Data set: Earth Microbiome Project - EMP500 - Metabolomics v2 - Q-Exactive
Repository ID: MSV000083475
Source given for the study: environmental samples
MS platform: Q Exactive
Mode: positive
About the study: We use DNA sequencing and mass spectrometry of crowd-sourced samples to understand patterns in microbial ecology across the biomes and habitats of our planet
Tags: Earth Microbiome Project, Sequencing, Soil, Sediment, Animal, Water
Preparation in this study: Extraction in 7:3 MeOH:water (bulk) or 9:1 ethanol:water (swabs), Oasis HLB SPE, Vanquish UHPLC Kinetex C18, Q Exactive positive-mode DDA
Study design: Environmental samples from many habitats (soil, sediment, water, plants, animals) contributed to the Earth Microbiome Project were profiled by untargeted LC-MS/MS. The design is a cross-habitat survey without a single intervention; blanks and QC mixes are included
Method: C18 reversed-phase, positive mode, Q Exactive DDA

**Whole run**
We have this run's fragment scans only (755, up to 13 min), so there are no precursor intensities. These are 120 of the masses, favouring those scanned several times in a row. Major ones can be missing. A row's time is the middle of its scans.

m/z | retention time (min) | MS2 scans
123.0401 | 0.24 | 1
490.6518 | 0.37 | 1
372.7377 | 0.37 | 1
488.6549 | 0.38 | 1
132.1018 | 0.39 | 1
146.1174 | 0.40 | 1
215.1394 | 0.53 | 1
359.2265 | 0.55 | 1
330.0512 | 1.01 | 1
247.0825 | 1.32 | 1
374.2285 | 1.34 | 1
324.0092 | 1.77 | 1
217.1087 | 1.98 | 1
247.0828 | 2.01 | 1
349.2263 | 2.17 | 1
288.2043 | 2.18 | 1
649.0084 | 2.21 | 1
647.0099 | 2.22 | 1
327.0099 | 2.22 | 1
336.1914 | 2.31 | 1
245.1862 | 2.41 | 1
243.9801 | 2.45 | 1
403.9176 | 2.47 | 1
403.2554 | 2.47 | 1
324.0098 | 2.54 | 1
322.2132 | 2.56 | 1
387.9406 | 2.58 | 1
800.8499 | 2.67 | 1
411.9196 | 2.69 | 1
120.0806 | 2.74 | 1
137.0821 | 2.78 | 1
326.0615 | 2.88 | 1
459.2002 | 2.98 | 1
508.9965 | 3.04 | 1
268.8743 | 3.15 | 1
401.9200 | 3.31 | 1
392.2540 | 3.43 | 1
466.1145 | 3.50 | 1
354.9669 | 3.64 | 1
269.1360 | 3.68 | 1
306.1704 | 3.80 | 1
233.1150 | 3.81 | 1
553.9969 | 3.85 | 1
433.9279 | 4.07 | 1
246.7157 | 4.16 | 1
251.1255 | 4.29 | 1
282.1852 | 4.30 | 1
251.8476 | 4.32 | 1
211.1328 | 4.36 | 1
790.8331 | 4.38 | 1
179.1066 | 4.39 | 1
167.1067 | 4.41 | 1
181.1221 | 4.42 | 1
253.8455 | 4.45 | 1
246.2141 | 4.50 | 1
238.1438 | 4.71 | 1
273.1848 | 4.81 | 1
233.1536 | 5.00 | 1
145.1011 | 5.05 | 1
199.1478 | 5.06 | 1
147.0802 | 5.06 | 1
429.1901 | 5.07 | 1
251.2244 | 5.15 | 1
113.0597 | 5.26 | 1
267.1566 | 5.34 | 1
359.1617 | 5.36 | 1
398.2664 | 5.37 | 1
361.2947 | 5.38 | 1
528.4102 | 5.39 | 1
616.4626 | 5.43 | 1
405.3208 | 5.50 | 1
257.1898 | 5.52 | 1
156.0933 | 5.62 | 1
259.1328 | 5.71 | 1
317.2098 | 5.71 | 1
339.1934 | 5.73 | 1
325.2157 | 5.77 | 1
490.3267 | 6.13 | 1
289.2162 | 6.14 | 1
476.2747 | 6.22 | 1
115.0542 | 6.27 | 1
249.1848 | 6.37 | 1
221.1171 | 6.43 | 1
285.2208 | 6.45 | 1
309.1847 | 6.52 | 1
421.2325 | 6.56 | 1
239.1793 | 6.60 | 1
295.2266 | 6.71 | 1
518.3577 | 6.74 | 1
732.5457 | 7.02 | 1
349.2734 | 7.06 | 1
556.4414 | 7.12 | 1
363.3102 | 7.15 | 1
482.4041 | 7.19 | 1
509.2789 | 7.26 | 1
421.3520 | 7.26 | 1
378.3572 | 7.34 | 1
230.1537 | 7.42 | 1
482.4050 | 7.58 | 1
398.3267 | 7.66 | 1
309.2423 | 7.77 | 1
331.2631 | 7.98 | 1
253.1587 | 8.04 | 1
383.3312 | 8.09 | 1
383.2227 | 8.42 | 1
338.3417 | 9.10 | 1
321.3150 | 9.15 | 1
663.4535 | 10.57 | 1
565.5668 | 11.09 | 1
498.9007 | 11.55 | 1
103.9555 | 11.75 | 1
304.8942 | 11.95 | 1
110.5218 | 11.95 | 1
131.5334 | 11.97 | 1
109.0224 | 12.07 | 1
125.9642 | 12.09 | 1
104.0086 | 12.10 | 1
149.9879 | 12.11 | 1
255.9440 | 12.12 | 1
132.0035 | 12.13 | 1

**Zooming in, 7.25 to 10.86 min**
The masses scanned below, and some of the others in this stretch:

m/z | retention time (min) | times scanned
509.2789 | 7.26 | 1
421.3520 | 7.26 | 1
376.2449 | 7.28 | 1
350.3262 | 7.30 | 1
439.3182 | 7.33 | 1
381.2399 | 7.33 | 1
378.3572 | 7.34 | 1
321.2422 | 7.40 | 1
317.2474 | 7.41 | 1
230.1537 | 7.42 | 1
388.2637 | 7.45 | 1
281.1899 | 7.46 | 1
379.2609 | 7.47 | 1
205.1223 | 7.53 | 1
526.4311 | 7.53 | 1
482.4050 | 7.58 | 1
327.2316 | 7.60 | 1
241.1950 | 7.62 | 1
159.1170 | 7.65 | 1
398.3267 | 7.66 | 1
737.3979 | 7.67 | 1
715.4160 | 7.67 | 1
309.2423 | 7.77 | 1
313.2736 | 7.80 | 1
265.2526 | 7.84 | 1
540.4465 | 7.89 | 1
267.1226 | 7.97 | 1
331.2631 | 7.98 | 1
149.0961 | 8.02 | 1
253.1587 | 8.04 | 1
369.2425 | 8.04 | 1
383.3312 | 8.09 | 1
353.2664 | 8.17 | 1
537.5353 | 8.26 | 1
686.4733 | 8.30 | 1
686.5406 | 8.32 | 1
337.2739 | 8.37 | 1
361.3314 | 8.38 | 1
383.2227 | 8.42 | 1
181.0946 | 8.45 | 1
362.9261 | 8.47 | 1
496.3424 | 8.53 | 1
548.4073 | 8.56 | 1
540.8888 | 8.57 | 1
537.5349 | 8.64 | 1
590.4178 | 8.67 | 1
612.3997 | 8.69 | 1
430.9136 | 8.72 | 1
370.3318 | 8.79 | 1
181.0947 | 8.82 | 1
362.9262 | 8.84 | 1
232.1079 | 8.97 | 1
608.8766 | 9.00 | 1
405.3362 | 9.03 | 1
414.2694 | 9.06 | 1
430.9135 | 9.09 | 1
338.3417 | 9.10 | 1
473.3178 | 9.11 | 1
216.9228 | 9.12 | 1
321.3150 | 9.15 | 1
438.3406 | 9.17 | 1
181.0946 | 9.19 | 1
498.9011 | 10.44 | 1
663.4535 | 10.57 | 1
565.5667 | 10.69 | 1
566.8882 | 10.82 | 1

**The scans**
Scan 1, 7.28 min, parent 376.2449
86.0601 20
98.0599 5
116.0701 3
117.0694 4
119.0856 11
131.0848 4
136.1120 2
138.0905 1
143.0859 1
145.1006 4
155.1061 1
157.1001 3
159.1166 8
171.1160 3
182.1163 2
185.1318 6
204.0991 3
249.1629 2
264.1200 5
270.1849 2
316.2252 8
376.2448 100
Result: Small ions: 159.1166 C12H15+, 143.0859 C11H11+, 136.1120 C9H14N+, 119.0856 C9H11+, 117.0694 C9H9+, 116.0701 C5H10NO2+, 98.0599 C5H8NO+, 86.0601 C4H8NO+. No formula scored well. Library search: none.

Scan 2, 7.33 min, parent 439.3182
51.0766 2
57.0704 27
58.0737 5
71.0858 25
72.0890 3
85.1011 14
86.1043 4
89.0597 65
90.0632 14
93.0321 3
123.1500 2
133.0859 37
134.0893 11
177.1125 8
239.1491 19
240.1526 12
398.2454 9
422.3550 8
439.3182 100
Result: Ranked ion formulas (unconfirmed): C22H48O6P+ 0.65. The first would be C22H47O6P as [M+H]+. Assuming C22H48O6P+: assigned product ions: 85.1011 C6H13+, 71.0858 C5H11+, 57.0704 C4H9+. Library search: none.

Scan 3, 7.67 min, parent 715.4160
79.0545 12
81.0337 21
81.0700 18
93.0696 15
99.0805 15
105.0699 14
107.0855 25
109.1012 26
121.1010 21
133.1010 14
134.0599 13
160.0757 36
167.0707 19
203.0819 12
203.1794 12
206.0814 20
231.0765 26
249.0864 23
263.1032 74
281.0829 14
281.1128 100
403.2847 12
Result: Small ions: 167.0707 C9H11O3+, 133.1010 C10H13+, 121.1010 C9H13+, 109.1012 C8H13+, 107.0855 C8H11+, 105.0699 C8H9+, 99.0805 C6H11O+, 93.0696 C7H9+, 81.0700 C6H9+, 81.0337 C5H5O+, 79.0545 C6H7+. Ranked ion formulas (unconfirmed): C39H59N2O10+ 0.24. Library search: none.

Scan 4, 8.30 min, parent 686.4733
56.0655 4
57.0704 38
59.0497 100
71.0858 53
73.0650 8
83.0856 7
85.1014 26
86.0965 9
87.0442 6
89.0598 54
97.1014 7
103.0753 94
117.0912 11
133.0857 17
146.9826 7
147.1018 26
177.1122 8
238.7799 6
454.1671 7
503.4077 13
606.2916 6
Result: Probably PC 27:0, C35H70NO8P, as [M+Na]+. Another ion of the same compound would help confirm this. Estimated probability 0.87.
Peak formulas, by exact mass:
- m/z 503.4077 C30H56NaO4+
- m/z 147.1018 C7H15O3+
- m/z 146.9826 C2H5NaO4P+
- m/z 117.0912 C6H13O2+
- m/z 103.0753 C5H11O2+
- m/z 97.1014 C7H13+
- m/z 87.0442 C4H7O2+
- m/z 86.0965 C5H12N+
- m/z 85.1014 C6H13+
- m/z 83.0856 C6H11+
- m/z 73.0650 C4H9O+
- m/z 71.0858 C5H11+
- m/z 59.0497 C3H7O+
- m/z 57.0704 C4H9+

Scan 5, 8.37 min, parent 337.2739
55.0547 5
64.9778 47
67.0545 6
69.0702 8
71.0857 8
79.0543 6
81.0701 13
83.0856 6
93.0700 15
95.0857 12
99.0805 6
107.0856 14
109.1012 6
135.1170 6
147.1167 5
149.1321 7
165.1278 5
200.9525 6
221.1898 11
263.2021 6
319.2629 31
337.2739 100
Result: C21H37O3+; most likely C21H36O3 as [M+H]+. No structure assigned. Estimated probability 0.75.
Structure candidates for C21H36O3 [M+H]+, most likely first:
- 3-Methyl-5-pentyl-2-furanundecanoic acid, CCCCCc1cc(C)c(CCCCCCCCCCC(=O)O)o1: 0.10
- none of these: 0.90
Peak formulas, by exact mass:
- m/z 337.2739 C21H37O3+ precursor
- m/z 319.2629 C21H35O2+ (loss of H2O)
- m/z 221.1898 C15H25O+
- m/z 165.1278 C11H17O+
- m/z 149.1321 C11H17+
- m/z 147.1167 C11H15+
- m/z 135.1170 C10H15+
- m/z 109.1012 C8H13+
- m/z 107.0856 C8H11+
- m/z 99.0805 C6H11O+
- m/z 95.0857 C7H11+
- m/z 93.0700 C7H9+
- m/z 83.0856 C6H11+
- m/z 81.0701 C6H9+
- m/z 79.0543 C6H7+
- m/z 71.0857 C5H11+
- m/z 69.0702 C5H9+
- m/z 67.0545 C5H7+
- m/z 55.0547 C4H7+

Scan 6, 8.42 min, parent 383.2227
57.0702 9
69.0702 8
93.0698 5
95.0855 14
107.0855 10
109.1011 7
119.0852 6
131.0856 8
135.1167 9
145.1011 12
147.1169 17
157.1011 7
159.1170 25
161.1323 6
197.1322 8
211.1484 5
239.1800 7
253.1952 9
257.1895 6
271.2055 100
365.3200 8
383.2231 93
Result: Tentatively methyl 3-(3-dodecoxy-3-oxopropyl)sulfanylpropanoate, CCCCCCCCCCCCOC(=O)CCSCCC(=O)OC or a related isomer (C19H36O4S, [M+Na]+). Estimated probability 0.59. Likely class: Carboxylic acids and derivatives. Another ion of the same compound would help confirm this.
Peak formulas, by exact mass:
- m/z 383.2231 C19H36NaO4S+ precursor
- m/z 271.2055 C19H27O+
- m/z 257.1895 C18H25O+
- m/z 253.1952 C14H30NaS+
- m/z 197.1322 C15H17+
- m/z 161.1323 C12H17+
- m/z 159.1170 C12H15+
- m/z 157.1011 C12H13+
- m/z 147.1169 C11H15+
- m/z 145.1011 C11H13+
- m/z 135.1167 C10H15+
- m/z 131.0856 C10H11+
- m/z 119.0852 C9H11+
- m/z 109.1011 C8H13+
- m/z 107.0855 C8H11+
- m/z 95.0855 C7H11+
- m/z 93.0698 C7H9+
- m/z 69.0702 C5H9+
- m/z 57.0702 C4H9+

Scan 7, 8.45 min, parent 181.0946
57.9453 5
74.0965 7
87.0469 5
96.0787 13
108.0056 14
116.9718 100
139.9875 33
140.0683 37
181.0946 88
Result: Tentative composition C7H14N2NaO2+.

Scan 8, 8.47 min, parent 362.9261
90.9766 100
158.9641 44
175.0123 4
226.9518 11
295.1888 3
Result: Likely salt cluster ion. Estimated probability 0.94.

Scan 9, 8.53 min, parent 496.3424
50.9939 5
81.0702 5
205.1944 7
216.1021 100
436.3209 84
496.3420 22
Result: Tentative composition C31H46NO4+. Estimated probability 0.88.
Structure candidates for C31H45NO4 [M+H]+, most likely first:
- CC(=O)NCC(C)CC1=C2CC3C4CC=C5CC(OC(C)=O)CCC5(C)C4CCC3(C)C2C(C)C1=O: 0.24
- CC(=O)OC1CCC2(C)C(=CCC3C2CCC2(C)C(C(C)C4CC(NC5CC5)=CC(=O)O4)CCC32)C1: 0.04
- CC(=O)OC1CCC2(C)C(=CCC3C2CCC2(C)C3CC3OC(C4CC(C)CN4C(C)=O)=C(C)C32)C1: 0.03
- none of these: 0.69
Peak formulas, by exact mass:
- m/z 496.3420 C31H46NO4+ precursor
- m/z 436.3209 C29H42NO2+ (loss of C2H4O2)
- m/z 216.1021 C13H14NO2+
- m/z 205.1944 C15H25+
- m/z 81.0702 C6H9+

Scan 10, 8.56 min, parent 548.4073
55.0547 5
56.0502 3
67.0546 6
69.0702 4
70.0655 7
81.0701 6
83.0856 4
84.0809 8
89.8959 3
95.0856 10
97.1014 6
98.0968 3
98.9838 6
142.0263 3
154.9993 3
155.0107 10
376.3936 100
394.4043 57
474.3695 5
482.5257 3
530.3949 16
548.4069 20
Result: Probably LPE O-24:2, C29H58NO6P, as [M+H]+. This scan alone may not settle the call. Estimated probability 0.82.
Peak formulas, by exact mass:
- m/z 548.4069 C29H59NO6P+ precursor
- m/z 474.3695 C26H53NO4P+ (loss of C3H6O2)
- m/z 394.4043 C26H52NO+
- m/z 376.3936 C26H50N+
- m/z 155.0107 C3H8O5P+
- m/z 98.9838 H4O4P+
- m/z 97.1014 C7H13+
- m/z 95.0856 C7H11+
- m/z 84.0809 C5H10N+
- m/z 81.0701 C6H9+
- m/z 70.0655 C4H8N+
- m/z 69.0702 C5H9+
- m/z 67.0546 C5H7+
- m/z 55.0547 C4H7+

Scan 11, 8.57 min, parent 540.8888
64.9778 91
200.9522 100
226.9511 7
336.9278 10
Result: Likely inorganic or metal-containing ion. Estimated probability 0.80.

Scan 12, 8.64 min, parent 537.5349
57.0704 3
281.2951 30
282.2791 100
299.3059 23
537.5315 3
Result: Likely N-[2-(hexadecanoylamino)ethyl]hexadecanamide, CCCCCCCCCCCCCCCC(=O)NCCNC(=O)CCCCCCCCCCCCCCC or a close isomer (C34H68N2O2, [M+H]+). Estimated probability 0.73.
Peak formulas, by exact mass:
- m/z 537.5315 C34H69N2O2+ precursor
- m/z 299.3059 C18H39N2O+
- m/z 282.2791 C18H36NO+
- m/z 281.2951 C18H37N2+

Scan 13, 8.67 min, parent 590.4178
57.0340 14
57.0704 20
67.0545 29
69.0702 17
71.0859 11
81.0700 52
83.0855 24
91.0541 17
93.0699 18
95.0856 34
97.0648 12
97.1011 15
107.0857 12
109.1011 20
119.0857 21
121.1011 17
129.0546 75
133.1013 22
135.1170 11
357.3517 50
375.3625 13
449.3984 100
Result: Tentative composition C31H61NO7P+. Estimated probability 0.90.
Peak formulas, by exact mass:
- m/z 449.3984 C29H53O3+
- m/z 375.3625 C26H47O+
- m/z 357.3517 C26H45+
- m/z 135.1170 C10H15+
- m/z 133.1013 C10H13+
- m/z 129.0546 C6H9O3+
- m/z 121.1011 C9H13+
- m/z 119.0857 C9H11+
- m/z 109.1011 C8H13+
- m/z 107.0857 C8H11+
- m/z 97.1011 C7H13+
- m/z 97.0648 C6H9O+
- m/z 95.0856 C7H11+
- m/z 93.0699 C7H9+
- m/z 91.0541 C7H7+
- m/z 83.0855 C6H11+
- m/z 81.0700 C6H9+
- m/z 71.0859 C5H11+
- m/z 69.0702 C5H9+
- m/z 67.0545 C5H7+
- m/z 57.0704 C4H9+
- m/z 57.0340 C3H5O+

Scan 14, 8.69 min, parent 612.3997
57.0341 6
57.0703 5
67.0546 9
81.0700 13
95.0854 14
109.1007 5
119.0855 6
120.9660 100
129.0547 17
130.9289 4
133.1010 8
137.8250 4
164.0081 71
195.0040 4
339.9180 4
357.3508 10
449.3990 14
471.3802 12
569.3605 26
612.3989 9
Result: The ion is C31H60NNaO7P+. Estimated probability 0.98. Likely class: Glycerophospholipids.
Peak formulas, by exact mass:
- m/z 612.3989 C31H60NNaO7P+ precursor
- m/z 471.3802 C29H52NaO3+
- m/z 449.3990 C29H53O3+
- m/z 357.3508 C26H45+
- m/z 164.0081 C2H8NNaO4P+
- m/z 133.1010 C10H13+
- m/z 129.0547 C6H9O3+
- m/z 119.0855 C9H11+
- m/z 109.1007 C8H13+
- m/z 95.0854 C7H11+
- m/z 81.0700 C6H9+
- m/z 67.0546 C5H7+
- m/z 57.0703 C4H9+
- m/z 57.0341 C3H5O+

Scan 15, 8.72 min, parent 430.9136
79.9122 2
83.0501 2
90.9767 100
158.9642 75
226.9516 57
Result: Likely salt cluster ion. Estimated probability 0.84.

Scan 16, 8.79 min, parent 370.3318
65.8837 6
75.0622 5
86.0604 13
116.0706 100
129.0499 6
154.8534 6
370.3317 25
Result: Tentative composition C22H44NO3+. Estimated probability 0.73.
Peak formulas, by exact mass:
- m/z 370.3317 C22H44NO3+ precursor
- m/z 116.0706 C5H10NO2+
- m/z 86.0604 C4H8NO+

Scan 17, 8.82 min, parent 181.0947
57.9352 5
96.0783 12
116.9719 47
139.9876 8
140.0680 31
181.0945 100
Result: The ion is C7H14N2NaO2+. This scan alone may not settle the call.

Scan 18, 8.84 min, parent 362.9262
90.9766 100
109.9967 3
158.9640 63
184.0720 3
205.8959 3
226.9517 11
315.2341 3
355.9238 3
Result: Likely salt cluster ion. Estimated probability 0.94.

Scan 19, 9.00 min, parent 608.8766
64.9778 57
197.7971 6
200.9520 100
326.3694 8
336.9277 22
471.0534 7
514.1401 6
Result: Likely inorganic or metal-containing ion. Estimated probability 0.80.

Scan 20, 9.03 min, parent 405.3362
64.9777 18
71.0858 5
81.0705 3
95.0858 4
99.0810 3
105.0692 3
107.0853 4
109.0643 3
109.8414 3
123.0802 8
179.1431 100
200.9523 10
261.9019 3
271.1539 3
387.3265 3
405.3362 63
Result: C26H45O3+; most likely C26H44O3 as [M+H]+. No structure assigned. Estimated probability 0.78.
Structure candidates for C26H44O3 [M+H]+, most likely first:
- CCCCCc1oc(C=CCCCCCCCCCCCCC(=O)O)c(C)c1C (in silico): 0.20
- none of these: 0.80
Peak formulas, by exact mass:
- m/z 405.3362 C26H45O3+ precursor
- m/z 179.1431 C12H19O+
- m/z 123.0802 C8H11O+
- m/z 71.0858 C5H11+

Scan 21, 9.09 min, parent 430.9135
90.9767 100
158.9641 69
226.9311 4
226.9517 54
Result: Likely salt cluster ion. Estimated probability 0.84.

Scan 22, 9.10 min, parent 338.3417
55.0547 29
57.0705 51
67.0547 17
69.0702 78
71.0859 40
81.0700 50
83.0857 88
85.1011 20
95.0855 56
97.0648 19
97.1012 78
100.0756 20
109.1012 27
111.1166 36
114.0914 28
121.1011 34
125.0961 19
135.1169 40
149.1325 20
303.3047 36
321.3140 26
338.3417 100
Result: C22H44NO+; most likely C22H43NO as [M+H]+. No structure assigned. Estimated probability 0.94. Likely class: Fatty Acyls.
Peak formulas, by exact mass:
- m/z 338.3417 C22H44NO+ precursor
- m/z 303.3047 C22H39+ (loss of H2O + NH3)
- m/z 149.1325 C11H17+
- m/z 135.1169 C10H15+
- m/z 125.0961 C8H13O+
- m/z 121.1011 C9H13+
- m/z 114.0914 C6H12NO+
- m/z 111.1166 C8H15+
- m/z 109.1012 C8H13+
- m/z 100.0756 C5H10NO+
- m/z 97.1012 C7H13+
- m/z 97.0648 C6H9O+
- m/z 95.0855 C7H11+
- m/z 85.1011 C6H13+
- m/z 83.0857 C6H11+
- m/z 81.0700 C6H9+
- m/z 71.0859 C5H11+
- m/z 69.0702 C5H9+
- m/z 67.0547 C5H7+
- m/z 57.0705 C4H9+
- m/z 55.0547 C4H7+

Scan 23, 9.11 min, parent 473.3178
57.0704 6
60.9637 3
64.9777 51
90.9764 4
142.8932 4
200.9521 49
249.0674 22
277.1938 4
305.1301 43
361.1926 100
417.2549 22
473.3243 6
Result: Losses from the precursor: C4H8 to 417.2549. Small ions: 57.0704 C4H9+. No formula scored well. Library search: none.

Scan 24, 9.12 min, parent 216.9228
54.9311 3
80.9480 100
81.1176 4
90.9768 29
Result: Likely inorganic or metal-containing ion. Estimated probability 0.65.

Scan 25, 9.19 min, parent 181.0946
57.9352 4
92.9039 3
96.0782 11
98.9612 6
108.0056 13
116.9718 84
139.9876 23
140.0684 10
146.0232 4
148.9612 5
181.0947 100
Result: Tentative composition C7H14N2NaO2+.

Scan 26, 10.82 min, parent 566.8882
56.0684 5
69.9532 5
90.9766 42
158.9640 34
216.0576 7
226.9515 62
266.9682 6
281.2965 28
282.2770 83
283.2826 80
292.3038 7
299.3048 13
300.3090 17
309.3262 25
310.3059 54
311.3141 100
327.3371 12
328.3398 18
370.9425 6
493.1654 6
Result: Likely salt cluster ion. This scan alone may not settle the call. Estimated probability 0.80.

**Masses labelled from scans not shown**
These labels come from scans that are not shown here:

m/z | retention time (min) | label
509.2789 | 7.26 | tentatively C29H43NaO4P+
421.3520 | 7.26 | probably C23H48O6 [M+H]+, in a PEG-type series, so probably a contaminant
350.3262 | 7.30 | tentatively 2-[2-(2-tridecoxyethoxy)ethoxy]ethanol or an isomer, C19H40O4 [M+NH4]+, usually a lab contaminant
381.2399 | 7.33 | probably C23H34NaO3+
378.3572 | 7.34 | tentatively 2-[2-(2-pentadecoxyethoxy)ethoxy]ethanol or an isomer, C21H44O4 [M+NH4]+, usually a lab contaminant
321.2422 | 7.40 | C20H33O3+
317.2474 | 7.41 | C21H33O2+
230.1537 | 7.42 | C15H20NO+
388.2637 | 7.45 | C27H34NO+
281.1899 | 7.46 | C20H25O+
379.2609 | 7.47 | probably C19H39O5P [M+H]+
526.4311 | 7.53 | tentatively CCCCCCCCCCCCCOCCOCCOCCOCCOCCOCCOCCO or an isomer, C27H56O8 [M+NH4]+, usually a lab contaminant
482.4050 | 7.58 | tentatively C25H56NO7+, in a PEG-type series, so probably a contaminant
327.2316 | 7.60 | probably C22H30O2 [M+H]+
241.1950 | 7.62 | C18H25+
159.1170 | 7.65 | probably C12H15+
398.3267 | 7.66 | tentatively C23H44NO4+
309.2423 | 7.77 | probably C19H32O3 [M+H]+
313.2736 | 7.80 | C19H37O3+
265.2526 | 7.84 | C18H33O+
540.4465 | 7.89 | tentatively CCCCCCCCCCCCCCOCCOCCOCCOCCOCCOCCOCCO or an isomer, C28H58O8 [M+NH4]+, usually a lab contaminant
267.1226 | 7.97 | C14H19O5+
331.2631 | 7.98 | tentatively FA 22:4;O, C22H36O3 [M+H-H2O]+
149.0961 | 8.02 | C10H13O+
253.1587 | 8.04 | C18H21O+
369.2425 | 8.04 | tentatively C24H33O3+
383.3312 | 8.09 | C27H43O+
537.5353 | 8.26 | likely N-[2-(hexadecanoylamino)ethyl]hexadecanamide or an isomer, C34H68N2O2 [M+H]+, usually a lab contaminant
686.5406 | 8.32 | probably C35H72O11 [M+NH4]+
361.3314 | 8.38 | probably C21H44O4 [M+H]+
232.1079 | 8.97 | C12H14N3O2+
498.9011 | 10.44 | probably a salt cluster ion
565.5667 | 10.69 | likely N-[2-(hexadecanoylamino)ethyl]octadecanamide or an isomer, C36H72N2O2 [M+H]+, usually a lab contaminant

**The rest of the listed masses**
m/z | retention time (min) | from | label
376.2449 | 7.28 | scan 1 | unassigned
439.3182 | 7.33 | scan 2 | unassigned
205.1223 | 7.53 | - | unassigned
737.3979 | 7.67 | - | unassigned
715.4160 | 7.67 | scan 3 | unassigned
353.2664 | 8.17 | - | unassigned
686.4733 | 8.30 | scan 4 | likely PC 27:0, C35H70NO8P [M+Na]+
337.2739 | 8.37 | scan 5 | probably C21H36O3 [M+H]+
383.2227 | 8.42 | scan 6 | tentatively methyl 3-(3-dodecoxy-3-oxopropyl)sulfanylpropanoate or an isomer, C19H36O4S [M+Na]+, usually a lab contaminant
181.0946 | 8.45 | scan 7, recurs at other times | tentatively C7H14N2NaO2+ (perhaps background, or a peak's tail)
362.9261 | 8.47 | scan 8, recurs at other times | probably a salt cluster ion (perhaps background, or a peak's tail)
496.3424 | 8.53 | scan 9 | tentatively C31H46NO4+
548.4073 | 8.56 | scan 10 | likely LPE O-24:2, C29H58NO6P [M+H]+
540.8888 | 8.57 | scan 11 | probably an inorganic or metal-containing ion
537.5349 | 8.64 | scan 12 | likely N-[2-(hexadecanoylamino)ethyl]hexadecanamide or an isomer, C34H68N2O2 [M+H]+, usually a lab contaminant
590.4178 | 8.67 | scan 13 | tentatively C31H61NO7P+
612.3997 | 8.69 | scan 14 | C31H60NNaO7P+
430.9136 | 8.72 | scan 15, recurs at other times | probably a salt cluster ion (perhaps background, or a peak's tail)
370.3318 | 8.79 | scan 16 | tentatively C22H44NO3+
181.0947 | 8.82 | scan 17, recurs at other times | probably C7H14N2NaO2+ (perhaps background, or a peak's tail)
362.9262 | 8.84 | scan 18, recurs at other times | probably a salt cluster ion (perhaps background, or a peak's tail)
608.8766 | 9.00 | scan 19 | probably an inorganic or metal-containing ion
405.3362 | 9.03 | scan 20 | probably C26H44O3 [M+H]+
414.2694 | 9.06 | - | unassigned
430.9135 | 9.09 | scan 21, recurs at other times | probably a salt cluster ion (perhaps background, or a peak's tail)
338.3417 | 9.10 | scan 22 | probably C22H43NO [M+H]+
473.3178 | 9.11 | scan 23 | unassigned
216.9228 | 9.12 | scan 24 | probably an inorganic or metal-containing ion
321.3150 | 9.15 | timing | probably [M+H-NH3]+ of the molecule that gives 338.3417 (C22H43NO)
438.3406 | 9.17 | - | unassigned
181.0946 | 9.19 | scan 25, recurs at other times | tentatively C7H14N2NaO2+ (perhaps background, or a peak's tail)
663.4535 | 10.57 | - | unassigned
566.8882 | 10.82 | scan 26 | probably a salt cluster ion

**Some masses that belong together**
- At 9.10 min, 2 masses probably come from one molecule, C22H43NO: 338.3417 [M+H]+ and 321.3150 [M+H-NH3]+.